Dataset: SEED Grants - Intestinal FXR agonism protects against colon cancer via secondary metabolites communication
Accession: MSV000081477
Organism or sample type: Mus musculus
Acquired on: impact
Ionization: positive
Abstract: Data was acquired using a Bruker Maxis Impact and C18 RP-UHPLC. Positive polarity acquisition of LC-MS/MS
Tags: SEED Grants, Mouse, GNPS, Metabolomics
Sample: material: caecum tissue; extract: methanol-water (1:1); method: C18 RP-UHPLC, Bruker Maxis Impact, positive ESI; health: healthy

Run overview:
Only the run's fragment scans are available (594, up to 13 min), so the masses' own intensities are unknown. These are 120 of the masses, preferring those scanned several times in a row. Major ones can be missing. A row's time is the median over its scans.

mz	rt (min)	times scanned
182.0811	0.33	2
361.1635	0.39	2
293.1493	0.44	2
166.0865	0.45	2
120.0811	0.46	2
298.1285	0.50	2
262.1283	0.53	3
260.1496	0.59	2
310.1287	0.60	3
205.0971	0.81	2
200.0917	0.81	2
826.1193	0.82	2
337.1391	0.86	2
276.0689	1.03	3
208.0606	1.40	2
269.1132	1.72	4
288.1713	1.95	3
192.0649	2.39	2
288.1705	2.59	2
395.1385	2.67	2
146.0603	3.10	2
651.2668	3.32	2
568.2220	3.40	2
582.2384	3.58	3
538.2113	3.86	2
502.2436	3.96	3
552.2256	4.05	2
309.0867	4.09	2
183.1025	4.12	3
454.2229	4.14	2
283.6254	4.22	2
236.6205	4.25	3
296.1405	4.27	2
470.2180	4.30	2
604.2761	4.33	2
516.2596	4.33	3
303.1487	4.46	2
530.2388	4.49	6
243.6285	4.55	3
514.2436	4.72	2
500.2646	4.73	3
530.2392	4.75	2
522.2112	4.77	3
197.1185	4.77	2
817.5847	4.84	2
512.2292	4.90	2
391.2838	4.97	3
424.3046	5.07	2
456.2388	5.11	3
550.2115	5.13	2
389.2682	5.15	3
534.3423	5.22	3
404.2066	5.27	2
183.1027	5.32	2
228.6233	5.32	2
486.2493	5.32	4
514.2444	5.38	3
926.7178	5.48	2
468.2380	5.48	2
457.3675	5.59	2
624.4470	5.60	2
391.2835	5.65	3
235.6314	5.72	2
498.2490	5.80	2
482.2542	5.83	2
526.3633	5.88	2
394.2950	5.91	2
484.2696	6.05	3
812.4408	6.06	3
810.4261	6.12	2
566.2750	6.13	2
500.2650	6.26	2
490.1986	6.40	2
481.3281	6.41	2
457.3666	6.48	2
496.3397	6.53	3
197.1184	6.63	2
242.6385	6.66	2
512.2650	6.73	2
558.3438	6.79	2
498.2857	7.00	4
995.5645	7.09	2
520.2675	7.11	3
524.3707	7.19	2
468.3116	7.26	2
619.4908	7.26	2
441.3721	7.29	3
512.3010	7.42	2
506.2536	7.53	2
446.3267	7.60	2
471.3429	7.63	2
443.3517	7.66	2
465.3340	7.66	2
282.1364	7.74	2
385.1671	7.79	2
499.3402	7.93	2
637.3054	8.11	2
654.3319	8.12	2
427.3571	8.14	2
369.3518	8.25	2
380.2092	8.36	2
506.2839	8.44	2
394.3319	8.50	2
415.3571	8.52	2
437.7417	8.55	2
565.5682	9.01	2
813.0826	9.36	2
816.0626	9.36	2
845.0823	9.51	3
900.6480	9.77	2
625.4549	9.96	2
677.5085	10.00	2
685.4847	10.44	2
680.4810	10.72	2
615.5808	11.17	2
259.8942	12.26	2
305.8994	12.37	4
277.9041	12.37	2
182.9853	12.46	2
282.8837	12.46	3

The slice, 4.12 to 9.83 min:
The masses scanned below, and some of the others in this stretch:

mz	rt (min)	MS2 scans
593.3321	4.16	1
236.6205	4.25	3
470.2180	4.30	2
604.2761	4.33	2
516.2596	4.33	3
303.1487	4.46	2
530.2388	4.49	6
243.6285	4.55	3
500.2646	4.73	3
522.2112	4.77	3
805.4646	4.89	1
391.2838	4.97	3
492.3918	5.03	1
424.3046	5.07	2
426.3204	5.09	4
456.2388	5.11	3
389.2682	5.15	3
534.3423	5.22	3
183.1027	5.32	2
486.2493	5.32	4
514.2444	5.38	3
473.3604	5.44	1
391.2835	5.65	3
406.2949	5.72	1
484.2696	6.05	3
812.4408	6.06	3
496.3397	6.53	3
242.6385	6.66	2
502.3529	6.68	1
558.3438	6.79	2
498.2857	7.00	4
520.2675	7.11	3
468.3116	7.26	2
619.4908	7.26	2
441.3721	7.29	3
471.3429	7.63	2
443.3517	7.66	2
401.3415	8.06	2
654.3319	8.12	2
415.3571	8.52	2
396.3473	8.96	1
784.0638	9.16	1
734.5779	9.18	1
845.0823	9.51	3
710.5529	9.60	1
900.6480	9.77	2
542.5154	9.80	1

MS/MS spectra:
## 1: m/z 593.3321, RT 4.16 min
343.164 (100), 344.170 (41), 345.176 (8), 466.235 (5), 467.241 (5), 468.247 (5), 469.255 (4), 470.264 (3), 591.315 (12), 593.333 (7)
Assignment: C33H45N4O6+; most likely C33H44N4O6 as [M+H]+. No structure assigned. Estimated probability 0.87.
Possible structures for C33H44N4O6 [M+H]+ (probability):
  CCC1=C(C)C(=O)NC1CC1=NC(=Cc2[nH]c(CC3NC(=O)C(CC)C3C)c(C)c2CCC(=O)O)C(CCC(=O)O)=C1C (in silico) (12%)
  CCC=C(C)C(Cc1[nH]c(C=C2N=C(CC3NC(=O)C(C)=C3CC)C(C)=C2CCC(=O)O)c(CCC(=O)O)c1C)NC=O (4%)
  not listed (84%)
Assigned peaks:
  343.164: C19H23N2O4+
  468.247: C26H34N3O5+
  593.333: C33H45N4O6+ (precursor)

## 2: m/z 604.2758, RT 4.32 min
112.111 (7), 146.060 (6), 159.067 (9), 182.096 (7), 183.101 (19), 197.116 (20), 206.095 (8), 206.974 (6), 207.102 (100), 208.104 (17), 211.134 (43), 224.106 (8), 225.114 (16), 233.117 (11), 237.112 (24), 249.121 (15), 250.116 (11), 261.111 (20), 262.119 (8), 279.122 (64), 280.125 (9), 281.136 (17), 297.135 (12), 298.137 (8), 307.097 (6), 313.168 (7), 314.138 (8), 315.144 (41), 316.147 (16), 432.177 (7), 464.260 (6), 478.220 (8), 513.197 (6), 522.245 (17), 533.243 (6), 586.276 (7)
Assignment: Tentative composition C31H42NO11+. Estimated probability 0.52.
Assigned peaks:
  112.111: C7H14N+
  146.060: C9H8NO+
  182.096: C13H12N+
  183.101: C10H15O3+
  207.102: C12H15O3+
  211.134: C12H19O3+
  224.106: C15H14NO+
  225.114: C15H15NO+•
  233.117: C14H17O3+
  237.112: C13H17O4+
  279.122: C15H19O5+
  297.135: C18H19NO3+•
  307.097: C19H15O4+
  314.138: C18H20NO4+
  315.144: C15H23O7+
  522.245: C27H38O10+•

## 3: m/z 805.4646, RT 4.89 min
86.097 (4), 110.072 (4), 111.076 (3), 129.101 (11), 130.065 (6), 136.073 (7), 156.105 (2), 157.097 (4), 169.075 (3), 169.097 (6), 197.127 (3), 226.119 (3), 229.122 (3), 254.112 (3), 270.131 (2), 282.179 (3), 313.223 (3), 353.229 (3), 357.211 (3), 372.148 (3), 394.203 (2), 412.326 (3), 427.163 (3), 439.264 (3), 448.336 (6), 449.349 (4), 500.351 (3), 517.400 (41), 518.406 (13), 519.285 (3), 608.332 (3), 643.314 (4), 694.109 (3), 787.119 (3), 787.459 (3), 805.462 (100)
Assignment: Fragments with one fitting formula: 130.065 C9H8N+.

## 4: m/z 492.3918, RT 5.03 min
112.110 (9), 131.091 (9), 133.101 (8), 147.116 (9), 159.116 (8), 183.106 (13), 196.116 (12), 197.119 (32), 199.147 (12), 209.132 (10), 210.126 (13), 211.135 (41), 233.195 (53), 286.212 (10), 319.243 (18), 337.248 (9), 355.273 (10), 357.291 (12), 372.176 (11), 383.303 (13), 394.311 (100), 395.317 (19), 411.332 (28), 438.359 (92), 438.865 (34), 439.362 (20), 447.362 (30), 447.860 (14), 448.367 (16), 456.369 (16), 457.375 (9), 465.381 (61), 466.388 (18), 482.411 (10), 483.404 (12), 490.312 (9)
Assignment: Precursor loses HCN to 465.381. Fragments with one fitting formula: 133.101 C10H13+.

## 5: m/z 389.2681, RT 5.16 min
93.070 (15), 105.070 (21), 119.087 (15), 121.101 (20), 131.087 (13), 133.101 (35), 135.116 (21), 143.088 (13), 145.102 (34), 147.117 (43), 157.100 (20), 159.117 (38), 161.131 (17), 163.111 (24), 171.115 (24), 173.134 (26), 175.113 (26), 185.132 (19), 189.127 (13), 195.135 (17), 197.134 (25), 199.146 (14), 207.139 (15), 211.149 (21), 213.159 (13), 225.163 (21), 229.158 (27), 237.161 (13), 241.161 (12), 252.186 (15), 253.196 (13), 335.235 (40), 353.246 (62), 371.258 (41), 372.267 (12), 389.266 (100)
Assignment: Level 2: C24H36O4 | [M+H]+ | CC(CCC(=O)O)C1CCC2C3CC(=O)C4CC(=O)CCC4(C)C3CCC12C Could also be CC(CCC(=O)O)C1CCC2C3C(=O)CC4CC(=O)CCC4(C)C3CCC12C.
Assigned peaks:
  105.070: C8H9+
  121.101: C9H13+
  133.101: C10H13+
  135.116: C10H15+
  145.102: C11H13+
  147.117: C11H15+
  159.117: C12H15+
  163.111: C11H15O+
  175.113: C12H15O+
  185.132: C14H17+
  189.127: C13H17O+
  211.149: C16H19+
  225.163: C17H21+
  229.158: C16H21O+
  371.258: C24H35O3+ (H2O lost)
  389.266: C24H37O4+ (precursor)

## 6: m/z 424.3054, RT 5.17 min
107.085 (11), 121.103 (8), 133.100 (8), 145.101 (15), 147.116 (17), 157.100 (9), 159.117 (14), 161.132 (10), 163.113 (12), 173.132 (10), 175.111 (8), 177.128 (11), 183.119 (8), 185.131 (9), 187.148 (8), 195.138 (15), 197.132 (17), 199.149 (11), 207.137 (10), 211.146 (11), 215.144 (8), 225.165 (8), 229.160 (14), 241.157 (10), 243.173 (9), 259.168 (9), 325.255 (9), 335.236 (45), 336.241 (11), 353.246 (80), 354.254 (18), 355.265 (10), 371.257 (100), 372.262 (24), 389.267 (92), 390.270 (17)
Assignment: Likely CC(CCC(=O)O)C1CCC2C3C(=O)C(O)C4CC(O)CCC4(C)C3CCC12C or a close isomer (C24H38O5, [M+NH4]+). Estimated probability 0.73.
Possible structures for C24H38O5 [M+NH4]+ (probability):
  CC(CCC(=O)O)C1CCC2C3C(=O)C(O)C4CC(O)CCC4(C)C3CCC12C (14%)
  not listed (86%)
Assigned peaks:
  107.085: C8H11+
  145.101: C11H13+
  159.117: C12H15+
  161.132: C12H17+
  163.113: C11H15O+
  173.132: C13H17+
  175.111: C12H15O+
  177.128: C12H17O+
  187.148: C14H19+
  195.138: C12H19O2+
  197.132: C15H17+
  199.149: C15H19+
  207.137: C13H19O2+
  215.144: C15H19O+
  225.165: C17H21+
  229.160: C16H21O+
  335.236: C24H31O+
  353.246: C24H33O2+
  354.254: C24H34O2+•
  371.257: C24H35O3+ (2 H2O + NH3 lost)
  389.267: C24H37O4+ (H2O + NH3 lost)

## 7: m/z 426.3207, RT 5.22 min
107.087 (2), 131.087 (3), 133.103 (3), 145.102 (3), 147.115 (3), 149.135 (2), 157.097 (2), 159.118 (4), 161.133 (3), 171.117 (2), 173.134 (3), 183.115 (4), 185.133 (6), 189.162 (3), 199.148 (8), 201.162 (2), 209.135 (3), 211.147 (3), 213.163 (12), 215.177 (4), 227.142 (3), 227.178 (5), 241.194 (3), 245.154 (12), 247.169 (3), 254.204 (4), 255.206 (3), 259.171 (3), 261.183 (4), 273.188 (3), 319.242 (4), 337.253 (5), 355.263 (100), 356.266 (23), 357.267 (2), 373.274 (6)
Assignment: Likely cholic acid, CC(CCC(=O)O)C1CCC2C3C(O)CC4CC(O)CCC4(C)C3CC(O)C12C or a close isomer (C24H40O5, [M+NH4]+). This scan alone may not settle the call. Estimated probability 0.83.
Possible structures for C24H40O5 [M+NH4]+ (probability):
  cholic acid, CC(CCC(=O)O)C1CCC2C3C(O)CC4CC(O)CCC4(C)C3CC(O)C12C (25%)
  1beta,3alpha,7alpha-Trihydroxy-5beta-cholan-24-oic Acid, CC(CCC(=O)O)C1CCC2C3C(O)CC4CC(O)CC(O)C4(C)C3CCC12C (8%)
  avicholic acid, CC(CCC(=O)O)C1C(O)CC2C3C(O)CC4CC(O)CCC4(C)C3CCC21C (5%)
  CC(CCC(=O)O)C1CC(O)C2C3CCC4CC(O)CCC4(C)C3C(O)CC12C (3%)
  not listed (59%)
Assigned peaks:
  185.133: C14H17+
  199.148: C15H19+
  337.253: C24H33O+
  355.263: C24H35O2+
  373.274: C24H37O3+ (2 H2O + NH3 lost)

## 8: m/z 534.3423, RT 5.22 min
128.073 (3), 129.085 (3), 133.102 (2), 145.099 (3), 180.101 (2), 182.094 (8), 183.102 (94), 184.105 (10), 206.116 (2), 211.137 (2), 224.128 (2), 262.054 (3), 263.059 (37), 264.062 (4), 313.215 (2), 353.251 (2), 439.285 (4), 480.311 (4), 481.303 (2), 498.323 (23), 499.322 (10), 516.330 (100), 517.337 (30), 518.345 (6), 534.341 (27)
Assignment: Tentative composition C30H48NO7+. Estimated probability 0.84.
Assigned peaks:
  183.102: C10H15O3+
  480.311: C30H42NO4+ (3 H2O lost)
  498.323: C30H44NO5+ (2 H2O lost)
  516.330: C30H46NO6+ (H2O lost)
  534.341: C30H48NO7+ (precursor)

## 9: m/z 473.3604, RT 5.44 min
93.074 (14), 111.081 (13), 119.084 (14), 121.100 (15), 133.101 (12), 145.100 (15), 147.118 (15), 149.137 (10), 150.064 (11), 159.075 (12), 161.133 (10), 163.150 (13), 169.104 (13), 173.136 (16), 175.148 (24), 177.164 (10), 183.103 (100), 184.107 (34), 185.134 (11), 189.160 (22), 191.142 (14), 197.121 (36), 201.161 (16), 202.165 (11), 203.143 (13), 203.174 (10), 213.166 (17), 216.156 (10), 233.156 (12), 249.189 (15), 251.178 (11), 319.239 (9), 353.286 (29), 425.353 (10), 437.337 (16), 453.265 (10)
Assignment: Ion formula C30H49O4+; adduct and structure open. This scan alone may not settle the call.

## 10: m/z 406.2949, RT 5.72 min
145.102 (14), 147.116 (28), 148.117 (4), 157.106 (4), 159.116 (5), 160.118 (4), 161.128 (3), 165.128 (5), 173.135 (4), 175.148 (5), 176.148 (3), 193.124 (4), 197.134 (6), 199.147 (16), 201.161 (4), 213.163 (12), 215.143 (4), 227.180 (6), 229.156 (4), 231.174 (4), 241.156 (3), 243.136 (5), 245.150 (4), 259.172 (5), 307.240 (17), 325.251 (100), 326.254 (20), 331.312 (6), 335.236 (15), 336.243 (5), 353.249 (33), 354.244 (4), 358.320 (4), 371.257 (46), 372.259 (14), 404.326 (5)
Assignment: C24H40NO4+; most likely C24H36O4 as [M+NH4]+. No structure assigned. Estimated probability 0.94.
Possible structures for C24H36O4 [M+NH4]+ (probability):
  3,12-Diketocholanic acid, CC(CCC(=O)O)C1CCC2C3CCC4CC(=O)CCC4(C)C3CC(=O)C12C (45%)
  3,7-Diketocholanic acid, CC(CCC(=O)O)C1CCC2C3C(=O)CC4CC(=O)CCC4(C)C3CCC12C (7%)
  not listed (48%)
Assigned peaks:
  147.116: C11H15+
  165.128: C11H17O+
  175.148: C13H19+
  227.180: C17H23+
  325.251: C23H33O+
  335.236: C24H31O+
  353.249: C24H33O2+ (2 H2O + NH3 lost)
  371.257: C24H35O3+ (H2O + NH3 lost)

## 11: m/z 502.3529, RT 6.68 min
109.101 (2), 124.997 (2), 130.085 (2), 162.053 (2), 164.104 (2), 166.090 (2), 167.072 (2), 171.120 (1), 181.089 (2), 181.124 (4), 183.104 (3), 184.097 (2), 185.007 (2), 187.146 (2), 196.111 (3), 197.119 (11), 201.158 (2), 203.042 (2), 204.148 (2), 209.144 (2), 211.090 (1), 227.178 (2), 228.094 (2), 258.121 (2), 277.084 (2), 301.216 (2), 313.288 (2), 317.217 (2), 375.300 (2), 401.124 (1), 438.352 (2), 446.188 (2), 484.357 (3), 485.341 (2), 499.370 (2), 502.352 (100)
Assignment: Tentative composition C30H48NO5+.

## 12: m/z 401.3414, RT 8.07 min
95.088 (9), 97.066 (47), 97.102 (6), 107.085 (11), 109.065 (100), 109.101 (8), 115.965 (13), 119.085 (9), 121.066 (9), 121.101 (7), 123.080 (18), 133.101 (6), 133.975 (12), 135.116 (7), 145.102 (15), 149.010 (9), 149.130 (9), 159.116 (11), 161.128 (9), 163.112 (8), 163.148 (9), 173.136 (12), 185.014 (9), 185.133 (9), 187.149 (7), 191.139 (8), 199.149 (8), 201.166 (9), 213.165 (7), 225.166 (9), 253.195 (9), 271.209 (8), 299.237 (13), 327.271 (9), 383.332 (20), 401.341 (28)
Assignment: C27H45O2+; most likely C27H44O2 as [M+H]+. No structure assigned. Estimated probability 0.93.
Possible structures for C27H44O2 [M+H]+ (probability):
  CC(C)CC(O)CC(C)C1CCC2C3CCC4=CC(=O)CCC4(C)C3CCC12C (23%)
  3-oxocholest-4-en-26-ol, CC(CO)CCCC(C)C1CCC2C3CCC4=CC(=O)CCC4(C)C3CCC12C (8%)
  CC(CCCC(C)(C)O)C1CCC2C3CC=C4CC(=O)CCC4(C)C3CCC12C (3%)
  not listed (66%)
Assigned peaks:
  107.085: C8H11+
  109.065: C7H9O+
  109.101: C8H13+
  119.085: C9H11+
  121.066: C8H9O+
  121.101: C9H13+
  123.080: C8H11O+
  133.101: C10H13+
  135.116: C10H15+
  145.102: C11H13+
  159.116: C12H15+
  163.112: C11H15O+
  163.148: C12H19+
  185.133: C14H17+
  199.149: C15H19+
  299.237: C21H31O+
  383.332: C27H43O+ (H2O lost)
  401.341: C27H45O2+ (precursor)

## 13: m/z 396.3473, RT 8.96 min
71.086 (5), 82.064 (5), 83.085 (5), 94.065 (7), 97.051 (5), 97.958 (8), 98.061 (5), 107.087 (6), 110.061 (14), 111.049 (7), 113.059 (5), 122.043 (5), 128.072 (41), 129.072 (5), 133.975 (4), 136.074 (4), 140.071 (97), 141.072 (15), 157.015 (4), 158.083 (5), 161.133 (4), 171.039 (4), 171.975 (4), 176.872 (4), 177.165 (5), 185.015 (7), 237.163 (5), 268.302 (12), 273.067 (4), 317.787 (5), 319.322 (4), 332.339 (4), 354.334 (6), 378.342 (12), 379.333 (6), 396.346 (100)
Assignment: Ion formula C24H46NO3+; adduct and structure open. Estimated probability 0.98.
Possible structures for C24H45NO3 [M+H]+ (probability):
  1-(2-hydroxyethyl)-3-octadecylpyrrole-2,5-diol, CCCCCCCCCCCCCCCCCCc1cc(O)n(CCO)c1O (15%)
  [(Z)-octadec-9-enyl] 6-amino-6-oxohexanoate, CCCCCCCCC=CCCCCCCCCOC(=O)CCCCC(N)=O (4%)
  not listed (81%)
Assigned peaks:
  71.086: C5H11+
  82.064: C5H8N+
  83.085: C6H11+
  94.065: C6H8N+
  98.061: C5H8NO+
  110.061: C6H8NO+
  113.059: C6H9O2+
  140.071: C7H10NO2+
  161.133: C12H17+
  396.346: C24H46NO3+ (precursor)

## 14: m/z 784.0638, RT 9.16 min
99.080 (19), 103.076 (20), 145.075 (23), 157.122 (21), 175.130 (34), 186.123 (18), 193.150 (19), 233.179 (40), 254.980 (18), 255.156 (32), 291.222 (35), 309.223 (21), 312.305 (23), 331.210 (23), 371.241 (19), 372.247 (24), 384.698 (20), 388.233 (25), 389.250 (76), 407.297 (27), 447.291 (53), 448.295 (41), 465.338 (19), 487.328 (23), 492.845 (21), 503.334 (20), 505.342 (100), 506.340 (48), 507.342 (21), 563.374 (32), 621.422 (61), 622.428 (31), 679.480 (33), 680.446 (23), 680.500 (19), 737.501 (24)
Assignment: Fragments with one fitting formula: 103.076 C5H11O2+, 99.080 C6H11O+.

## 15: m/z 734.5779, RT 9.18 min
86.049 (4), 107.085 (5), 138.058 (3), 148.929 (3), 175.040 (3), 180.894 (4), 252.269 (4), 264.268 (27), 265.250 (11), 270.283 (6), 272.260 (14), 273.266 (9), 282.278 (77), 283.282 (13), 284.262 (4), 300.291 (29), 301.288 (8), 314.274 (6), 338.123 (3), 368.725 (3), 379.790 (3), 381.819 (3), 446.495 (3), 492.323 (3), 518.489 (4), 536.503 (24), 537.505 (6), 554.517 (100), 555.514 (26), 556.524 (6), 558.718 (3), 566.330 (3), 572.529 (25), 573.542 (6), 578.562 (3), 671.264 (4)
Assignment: C40H80NO10+; most likely C40H79NO10 as [M+H]+. No structure assigned. Estimated probability 0.96.
Assigned peaks:
  264.268: C18H34N+
  282.278: C18H36NO+
  300.291: C18H38NO2+
  536.503: C34H66NO3+
  554.517: C34H68NO4+
  555.514: C38H67O2+

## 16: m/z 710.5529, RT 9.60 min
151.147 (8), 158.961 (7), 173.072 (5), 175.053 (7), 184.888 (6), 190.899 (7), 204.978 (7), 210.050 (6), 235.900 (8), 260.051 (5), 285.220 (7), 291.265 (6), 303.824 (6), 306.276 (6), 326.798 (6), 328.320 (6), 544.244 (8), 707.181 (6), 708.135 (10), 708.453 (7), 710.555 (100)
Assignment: Ion formula C39H77NNaO8+; adduct and structure open. This ion alone may not settle the call.

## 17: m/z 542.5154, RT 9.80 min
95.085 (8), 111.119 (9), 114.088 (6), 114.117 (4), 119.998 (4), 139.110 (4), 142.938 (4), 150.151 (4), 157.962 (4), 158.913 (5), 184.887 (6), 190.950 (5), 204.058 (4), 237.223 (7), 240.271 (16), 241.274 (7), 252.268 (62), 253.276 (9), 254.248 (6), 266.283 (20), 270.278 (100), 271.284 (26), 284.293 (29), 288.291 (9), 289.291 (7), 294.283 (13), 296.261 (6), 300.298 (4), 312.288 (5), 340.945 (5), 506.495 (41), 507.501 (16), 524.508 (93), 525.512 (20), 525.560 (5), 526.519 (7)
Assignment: C33H68NO4+; most likely C33H67NO4 as [M+H]+. No structure assigned. Estimated probability 0.96. Class: Sphingolipids.
Assigned peaks:
  252.268: C17H34N+
  254.248: C16H32NO+
  266.283: C18H36N+
  270.278: C17H36NO+
  288.291: C17H38NO2+
  312.288: C19H38NO2+
  506.495: C33H64NO2+ (2 H2O lost)

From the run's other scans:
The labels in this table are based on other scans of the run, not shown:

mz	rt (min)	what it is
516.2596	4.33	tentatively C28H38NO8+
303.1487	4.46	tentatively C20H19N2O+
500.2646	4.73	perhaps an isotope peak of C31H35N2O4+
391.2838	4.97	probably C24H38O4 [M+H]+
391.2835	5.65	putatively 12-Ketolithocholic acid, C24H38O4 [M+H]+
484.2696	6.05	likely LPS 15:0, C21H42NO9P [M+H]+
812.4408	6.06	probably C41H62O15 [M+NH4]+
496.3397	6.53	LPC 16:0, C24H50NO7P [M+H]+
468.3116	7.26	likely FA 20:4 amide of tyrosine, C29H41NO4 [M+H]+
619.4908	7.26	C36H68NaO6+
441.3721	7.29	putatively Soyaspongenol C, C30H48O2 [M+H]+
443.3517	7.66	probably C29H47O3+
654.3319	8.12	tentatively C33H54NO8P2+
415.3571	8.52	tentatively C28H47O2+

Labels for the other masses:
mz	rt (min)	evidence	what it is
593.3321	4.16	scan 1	probably C33H44N4O6 [M+H]+
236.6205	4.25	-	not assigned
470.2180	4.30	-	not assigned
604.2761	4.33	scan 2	tentatively C31H42NO11+
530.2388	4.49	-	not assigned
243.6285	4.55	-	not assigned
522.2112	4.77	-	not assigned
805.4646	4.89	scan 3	not assigned
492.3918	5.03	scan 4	not assigned
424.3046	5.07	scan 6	likely CC(CCC(=O)O)C1CCC2C3C(=O)C(O)C4CC(O)CCC4(C)C3CCC12C or an isomer, C24H38O5 [M+NH4]+
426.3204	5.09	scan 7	likely cholic acid or an isomer, C24H40O5 [M+NH4]+
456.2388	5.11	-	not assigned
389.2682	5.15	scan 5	putatively CC(CCC(=O)O)C1CCC2C3CC(=O)C4CC(=O)CCC4(C)C3CCC12C or an isomer, C24H36O4 [M+H]+
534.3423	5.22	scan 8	tentatively C30H48NO7+
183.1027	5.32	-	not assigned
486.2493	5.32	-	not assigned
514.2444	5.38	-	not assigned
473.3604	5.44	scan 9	probably C30H49O4+
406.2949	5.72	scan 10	probably C24H36O4 [M+NH4]+
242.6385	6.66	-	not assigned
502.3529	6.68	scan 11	tentatively C30H48NO5+
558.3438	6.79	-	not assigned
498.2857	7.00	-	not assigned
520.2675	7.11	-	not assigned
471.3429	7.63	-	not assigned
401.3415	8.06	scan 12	probably C27H44O2 [M+H]+
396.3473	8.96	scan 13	C24H46NO3+
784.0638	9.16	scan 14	not assigned
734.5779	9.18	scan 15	probably C40H79NO10 [M+H]+
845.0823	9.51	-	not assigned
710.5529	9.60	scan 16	probably C39H77NNaO8+
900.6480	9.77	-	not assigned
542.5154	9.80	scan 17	probably C33H67NO4 [M+H]+